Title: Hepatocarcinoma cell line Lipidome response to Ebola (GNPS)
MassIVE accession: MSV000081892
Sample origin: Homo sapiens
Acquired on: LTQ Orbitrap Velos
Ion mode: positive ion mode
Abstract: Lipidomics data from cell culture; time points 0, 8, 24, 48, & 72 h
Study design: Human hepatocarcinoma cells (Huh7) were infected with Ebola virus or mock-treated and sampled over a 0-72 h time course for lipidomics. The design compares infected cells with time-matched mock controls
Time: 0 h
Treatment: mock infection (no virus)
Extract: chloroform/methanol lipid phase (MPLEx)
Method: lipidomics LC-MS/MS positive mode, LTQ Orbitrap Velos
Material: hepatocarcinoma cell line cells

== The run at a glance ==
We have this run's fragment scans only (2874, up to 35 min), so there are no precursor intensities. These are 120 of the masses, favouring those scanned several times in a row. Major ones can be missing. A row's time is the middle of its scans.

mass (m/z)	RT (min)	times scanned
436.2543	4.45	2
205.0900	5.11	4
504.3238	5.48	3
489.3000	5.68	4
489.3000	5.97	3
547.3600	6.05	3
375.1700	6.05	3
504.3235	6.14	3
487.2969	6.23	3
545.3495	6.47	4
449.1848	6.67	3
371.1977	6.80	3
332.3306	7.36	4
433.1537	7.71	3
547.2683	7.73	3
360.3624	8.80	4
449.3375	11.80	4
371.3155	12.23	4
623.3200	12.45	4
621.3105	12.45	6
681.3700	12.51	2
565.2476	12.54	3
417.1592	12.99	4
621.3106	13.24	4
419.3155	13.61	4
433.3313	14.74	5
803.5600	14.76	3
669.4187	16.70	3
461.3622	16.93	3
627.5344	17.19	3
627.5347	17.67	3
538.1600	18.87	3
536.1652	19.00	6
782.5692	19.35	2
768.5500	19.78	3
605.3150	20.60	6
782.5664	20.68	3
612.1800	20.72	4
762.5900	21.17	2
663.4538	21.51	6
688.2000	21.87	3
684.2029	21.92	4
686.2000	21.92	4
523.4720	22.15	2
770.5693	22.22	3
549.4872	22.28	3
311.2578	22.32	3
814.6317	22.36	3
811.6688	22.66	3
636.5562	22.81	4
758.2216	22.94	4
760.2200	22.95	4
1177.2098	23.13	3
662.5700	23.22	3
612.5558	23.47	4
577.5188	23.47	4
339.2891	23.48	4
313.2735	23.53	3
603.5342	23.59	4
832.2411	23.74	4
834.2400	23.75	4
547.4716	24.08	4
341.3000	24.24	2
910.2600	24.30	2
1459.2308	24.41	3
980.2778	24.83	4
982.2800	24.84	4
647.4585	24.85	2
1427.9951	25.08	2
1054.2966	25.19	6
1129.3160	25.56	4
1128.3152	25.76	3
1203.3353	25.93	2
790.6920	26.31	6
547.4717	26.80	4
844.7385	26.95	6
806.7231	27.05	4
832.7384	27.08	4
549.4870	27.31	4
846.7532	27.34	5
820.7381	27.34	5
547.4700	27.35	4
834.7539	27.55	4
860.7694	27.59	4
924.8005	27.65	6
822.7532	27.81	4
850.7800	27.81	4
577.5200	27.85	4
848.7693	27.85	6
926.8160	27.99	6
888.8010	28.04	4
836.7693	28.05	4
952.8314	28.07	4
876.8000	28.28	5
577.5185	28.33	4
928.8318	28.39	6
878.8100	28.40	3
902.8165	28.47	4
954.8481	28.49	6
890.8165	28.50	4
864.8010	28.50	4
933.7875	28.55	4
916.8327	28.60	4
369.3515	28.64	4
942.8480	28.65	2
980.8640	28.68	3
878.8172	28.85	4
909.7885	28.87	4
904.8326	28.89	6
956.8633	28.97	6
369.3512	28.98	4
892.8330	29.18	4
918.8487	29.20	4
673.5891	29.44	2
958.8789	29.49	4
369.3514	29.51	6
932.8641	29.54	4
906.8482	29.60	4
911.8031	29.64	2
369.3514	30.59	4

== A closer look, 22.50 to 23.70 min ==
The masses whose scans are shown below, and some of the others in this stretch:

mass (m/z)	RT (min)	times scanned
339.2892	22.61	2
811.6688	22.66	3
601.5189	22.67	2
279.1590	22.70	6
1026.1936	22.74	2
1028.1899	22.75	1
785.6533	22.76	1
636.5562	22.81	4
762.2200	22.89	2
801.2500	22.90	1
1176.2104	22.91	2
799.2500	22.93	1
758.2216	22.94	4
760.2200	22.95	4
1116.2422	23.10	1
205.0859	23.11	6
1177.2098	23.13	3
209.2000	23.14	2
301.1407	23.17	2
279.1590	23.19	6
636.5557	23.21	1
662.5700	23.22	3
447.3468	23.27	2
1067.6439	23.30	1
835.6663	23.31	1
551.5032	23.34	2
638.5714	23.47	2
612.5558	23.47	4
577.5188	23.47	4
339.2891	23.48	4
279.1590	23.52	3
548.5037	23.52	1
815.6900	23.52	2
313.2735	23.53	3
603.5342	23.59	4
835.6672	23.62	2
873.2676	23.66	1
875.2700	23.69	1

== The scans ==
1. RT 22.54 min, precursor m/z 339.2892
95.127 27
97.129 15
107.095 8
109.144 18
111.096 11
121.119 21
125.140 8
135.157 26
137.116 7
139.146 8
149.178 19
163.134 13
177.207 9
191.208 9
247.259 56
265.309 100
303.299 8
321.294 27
Tentative composition C21H39O3+. This scan alone may not settle the call. Some main peaks are unassigned, so the spectrum may be mixed.

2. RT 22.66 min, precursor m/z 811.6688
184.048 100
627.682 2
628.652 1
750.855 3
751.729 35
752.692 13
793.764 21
Ion formula C47H92N2O6P+; adduct and structure open. This scan alone may not settle the call.

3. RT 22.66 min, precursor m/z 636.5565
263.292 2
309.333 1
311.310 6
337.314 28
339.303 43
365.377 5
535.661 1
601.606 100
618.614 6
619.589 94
Ion formula C39H74NO5+; adduct and structure open. This scan alone may not settle the call. Some main peaks are unassigned, so the spectrum may be mixed.

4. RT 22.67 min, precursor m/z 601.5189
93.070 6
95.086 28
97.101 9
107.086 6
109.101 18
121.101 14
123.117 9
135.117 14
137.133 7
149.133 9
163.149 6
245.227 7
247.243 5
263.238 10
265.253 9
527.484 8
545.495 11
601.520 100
Likely formula C39H70O5 ([M+H-H2O]+, ion C39H69O4+). Confidence 0.85.
Fragment ions: 601.520 C39H69O4+ (precursor); 545.495 C36H65O3+ (C3H4O lost); 527.484 C36H63O2+ (C3H6O2 lost); 265.253 C18H33O+; 263.238 C18H31O+; 247.243 C18H31+; 245.227 C18H29+; 163.149 C12H19+; 149.133 C11H17+; 137.133 C10H17+; 135.117 C10H15+; 123.117 C9H15+; 121.101 C9H13+; 109.101 C8H13+; 107.086 C8H11+; 97.101 C7H13+; 95.086 C7H11+; 93.070 C7H9+

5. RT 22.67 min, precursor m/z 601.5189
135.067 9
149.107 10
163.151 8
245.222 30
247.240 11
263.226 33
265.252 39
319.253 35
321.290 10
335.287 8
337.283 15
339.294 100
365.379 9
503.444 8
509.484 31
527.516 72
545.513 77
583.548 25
Tentative composition C39H69O4+. Some main peaks are unassigned, so the spectrum may be mixed.

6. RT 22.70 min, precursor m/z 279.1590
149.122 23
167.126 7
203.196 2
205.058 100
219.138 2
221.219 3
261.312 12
Tentative composition C16H23O4+. This scan alone may not settle the call. Some main peaks are unassigned, so the spectrum may be mixed.

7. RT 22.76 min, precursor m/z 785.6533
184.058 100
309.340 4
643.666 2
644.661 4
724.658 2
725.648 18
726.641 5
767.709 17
Tentative composition C45H90N2O6P+. Some main peaks are unassigned, so the spectrum may be mixed.

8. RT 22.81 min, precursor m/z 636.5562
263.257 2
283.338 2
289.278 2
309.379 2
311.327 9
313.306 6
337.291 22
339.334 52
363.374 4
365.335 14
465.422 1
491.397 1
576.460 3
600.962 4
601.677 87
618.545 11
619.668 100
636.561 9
Ion formula C39H74NO5+; adduct and structure open. This scan alone may not settle the call. Some main peaks are unassigned, so the spectrum may be mixed.

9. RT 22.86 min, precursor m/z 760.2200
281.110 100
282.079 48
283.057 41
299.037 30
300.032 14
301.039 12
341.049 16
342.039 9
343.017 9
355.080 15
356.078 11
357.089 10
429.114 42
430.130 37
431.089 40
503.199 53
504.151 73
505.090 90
Likely siloxane background ion. This scan alone may not settle the call. Confidence 0.93.

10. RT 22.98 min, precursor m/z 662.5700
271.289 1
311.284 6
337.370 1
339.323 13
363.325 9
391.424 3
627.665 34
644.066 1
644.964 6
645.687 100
Tentative composition C41H76NO5+. This scan alone may not settle the call. Some main peaks are unassigned, so the spectrum may be mixed.

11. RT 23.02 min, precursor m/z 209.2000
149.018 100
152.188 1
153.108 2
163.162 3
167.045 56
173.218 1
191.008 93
Likely siloxane background ion. This scan alone may not settle the call. Confidence 0.77.

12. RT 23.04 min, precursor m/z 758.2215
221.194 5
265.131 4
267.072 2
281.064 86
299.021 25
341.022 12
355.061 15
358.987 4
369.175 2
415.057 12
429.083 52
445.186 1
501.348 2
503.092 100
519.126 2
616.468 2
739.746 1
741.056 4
Likely siloxane background ion. This scan alone may not settle the call. Confidence 0.93.

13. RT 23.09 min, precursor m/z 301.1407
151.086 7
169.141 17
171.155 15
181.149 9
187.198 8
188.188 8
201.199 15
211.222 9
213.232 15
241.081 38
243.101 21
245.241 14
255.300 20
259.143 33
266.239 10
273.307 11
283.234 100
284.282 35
Ion formula C16H22NaO4+; adduct and structure open. Another ion of the same compound would help confirm this. Some main peaks are unassigned, so the spectrum may be mixed.

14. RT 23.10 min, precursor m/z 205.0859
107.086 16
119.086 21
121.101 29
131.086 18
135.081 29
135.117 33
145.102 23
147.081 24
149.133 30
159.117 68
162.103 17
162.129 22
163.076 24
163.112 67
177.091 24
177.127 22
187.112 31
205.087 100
Ion formula C12H13O3+; adduct and structure open. This scan alone may not settle the call.

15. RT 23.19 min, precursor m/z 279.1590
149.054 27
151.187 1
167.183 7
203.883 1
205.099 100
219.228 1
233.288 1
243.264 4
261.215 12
Ion formula C16H23O4+; adduct and structure open. This scan alone may not settle the call. Some main peaks are unassigned, so the spectrum may be mixed.

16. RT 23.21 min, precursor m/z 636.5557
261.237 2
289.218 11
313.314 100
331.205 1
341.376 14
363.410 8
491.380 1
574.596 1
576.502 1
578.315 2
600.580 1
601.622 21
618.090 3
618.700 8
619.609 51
Tentative composition C39H74NO5+. This scan alone may not settle the call. Some main peaks are unassigned, so the spectrum may be mixed.

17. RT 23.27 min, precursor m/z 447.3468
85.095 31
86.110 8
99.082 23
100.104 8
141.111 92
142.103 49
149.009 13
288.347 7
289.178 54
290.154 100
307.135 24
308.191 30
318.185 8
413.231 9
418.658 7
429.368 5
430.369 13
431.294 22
Tentative composition C28H47O4+. Some main peaks are unassigned, so the spectrum may be mixed.

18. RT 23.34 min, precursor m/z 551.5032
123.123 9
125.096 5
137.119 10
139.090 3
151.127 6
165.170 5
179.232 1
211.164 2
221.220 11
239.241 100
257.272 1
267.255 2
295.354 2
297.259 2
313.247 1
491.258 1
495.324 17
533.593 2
Tentative composition C35H67O4+.

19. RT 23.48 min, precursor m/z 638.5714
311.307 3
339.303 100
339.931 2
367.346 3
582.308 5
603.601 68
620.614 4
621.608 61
Ion formula C39H76NO5+; adduct and structure open. This scan alone may not settle the call. Some main peaks are unassigned, so the spectrum may be mixed.

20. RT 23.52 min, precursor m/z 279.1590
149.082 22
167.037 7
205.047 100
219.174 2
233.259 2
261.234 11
Ion formula C16H23O4+; adduct and structure open. This scan alone may not settle the call. Some main peaks are unassigned, so the spectrum may be mixed.

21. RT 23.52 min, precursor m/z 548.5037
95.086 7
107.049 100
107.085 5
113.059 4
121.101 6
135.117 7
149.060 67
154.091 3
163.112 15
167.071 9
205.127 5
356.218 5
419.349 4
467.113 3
[M+NH4]+ of C35H62O3; probably Irganox 1076, CCCCCCCCCCCCCCCCCCOC(=O)CCc1cc(C(C)(C)C)c(O)c(C(C)(C)C)c1 or a near isomer. Confidence 0.80.
Fragment ions: 167.071 C9H11O3+; 163.112 C11H15O+; 149.060 C9H9O2+; 135.117 C10H15+; 121.101 C9H13+; 107.085 C8H11+; 107.049 C7H7O+; 95.086 C7H11+

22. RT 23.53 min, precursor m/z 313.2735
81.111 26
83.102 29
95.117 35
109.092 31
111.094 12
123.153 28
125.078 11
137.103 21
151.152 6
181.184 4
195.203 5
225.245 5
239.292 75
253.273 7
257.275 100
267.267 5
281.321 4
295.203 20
Ion formula C19H37O3+; adduct and structure open. This scan alone may not settle the call. Some main peaks are unassigned, so the spectrum may be mixed.

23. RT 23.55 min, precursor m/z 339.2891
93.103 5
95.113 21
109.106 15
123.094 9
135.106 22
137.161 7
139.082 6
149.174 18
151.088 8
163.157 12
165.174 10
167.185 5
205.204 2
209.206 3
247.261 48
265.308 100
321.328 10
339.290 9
Tentative composition C21H39O3+. This scan alone may not settle the call. Some main peaks are unassigned, so the spectrum may be mixed.

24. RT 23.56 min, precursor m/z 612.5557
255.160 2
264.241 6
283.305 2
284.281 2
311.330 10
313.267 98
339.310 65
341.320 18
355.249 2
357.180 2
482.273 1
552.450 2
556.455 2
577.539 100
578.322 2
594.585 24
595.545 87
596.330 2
Tentative composition C37H74NO5+. Some main peaks are unassigned, so the spectrum may be mixed.

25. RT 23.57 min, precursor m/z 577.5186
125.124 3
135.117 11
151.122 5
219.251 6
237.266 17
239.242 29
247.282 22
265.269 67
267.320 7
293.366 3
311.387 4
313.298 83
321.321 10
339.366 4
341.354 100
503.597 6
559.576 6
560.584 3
Ion formula C37H69O4+; adduct and structure open. This scan alone may not settle the call. Some main peaks are unassigned, so the spectrum may be mixed.

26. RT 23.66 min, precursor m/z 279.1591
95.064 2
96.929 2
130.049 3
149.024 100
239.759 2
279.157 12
Likely formula C16H22O4 ([M+H]+, ion C16H23O4+). Confidence 0.77.
Candidates for C16H22O4 [M+H]+, with the chance of each: 27% Diisobutyl phthalate, CC(C)COC(=O)c1ccccc1C(=O)OCC(C)C; 8% Dibutyl phthalate, CCCCOC(=O)c1ccccc1C(=O)OCCCC; 7% Octyl hydrogen phthalate, CCCCCCCCOC(=O)c1ccccc1C(=O)O; 58% not listed
Fragment ions: 279.157 C16H23O4+ (precursor); 149.024 C8H5O3+

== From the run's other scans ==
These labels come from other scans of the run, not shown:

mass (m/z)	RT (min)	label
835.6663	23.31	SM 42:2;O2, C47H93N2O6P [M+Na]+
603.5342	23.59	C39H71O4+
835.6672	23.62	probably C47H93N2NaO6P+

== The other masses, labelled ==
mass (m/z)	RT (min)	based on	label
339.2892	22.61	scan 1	tentatively C21H39O3+ (the spectrum may be mixed)
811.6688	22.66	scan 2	probably C47H92N2O6P+
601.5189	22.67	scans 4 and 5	probably C39H70O5 [M+H-H2O]+
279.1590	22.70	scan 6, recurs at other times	tentatively C16H23O4+ (the spectrum may be mixed) (perhaps background, or a peak's tail)
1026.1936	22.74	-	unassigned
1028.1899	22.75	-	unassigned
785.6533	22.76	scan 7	tentatively C45H90N2O6P+ (the spectrum may be mixed)
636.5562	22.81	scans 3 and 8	probably C39H74NO5+ (the spectrum may be mixed)
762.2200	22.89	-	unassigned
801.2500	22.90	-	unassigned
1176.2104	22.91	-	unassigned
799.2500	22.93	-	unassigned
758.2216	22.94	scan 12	probably a siloxane background ion
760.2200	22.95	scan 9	probably a siloxane background ion
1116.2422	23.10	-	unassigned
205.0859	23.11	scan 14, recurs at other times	probably C12H13O3+ (perhaps background, or a peak's tail)
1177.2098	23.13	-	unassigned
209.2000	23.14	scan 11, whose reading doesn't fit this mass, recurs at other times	unassigned (perhaps background, or a peak's tail)
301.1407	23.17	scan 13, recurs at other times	probably C16H22NaO4+ (the spectrum may be mixed) (perhaps background, or a peak's tail)
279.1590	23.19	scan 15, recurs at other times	probably C16H23O4+ (the spectrum may be mixed) (perhaps background, or a peak's tail)
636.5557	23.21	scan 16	tentatively C39H74NO5+ (the spectrum may be mixed)
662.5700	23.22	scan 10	tentatively C41H76NO5+ (the spectrum may be mixed)
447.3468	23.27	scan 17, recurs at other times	tentatively C28H47O4+ (the spectrum may be mixed) (perhaps background, or a peak's tail)
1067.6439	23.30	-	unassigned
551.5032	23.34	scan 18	tentatively C35H67O4+
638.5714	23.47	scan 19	probably C39H76NO5+ (the spectrum may be mixed)
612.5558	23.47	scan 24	tentatively C37H74NO5+ (the spectrum may be mixed)
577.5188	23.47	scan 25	probably C37H69O4+ (the spectrum may be mixed)
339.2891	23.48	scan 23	tentatively C21H39O3+ (the spectrum may be mixed)
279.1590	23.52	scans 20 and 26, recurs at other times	probably C16H22O4 [M+H]+ (perhaps background, or a peak's tail)
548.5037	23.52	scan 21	likely Irganox 1076 or an isomer, C35H62O3 [M+NH4]+, usually a lab contaminant
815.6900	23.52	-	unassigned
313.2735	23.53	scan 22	probably C19H37O3+ (the spectrum may be mixed)
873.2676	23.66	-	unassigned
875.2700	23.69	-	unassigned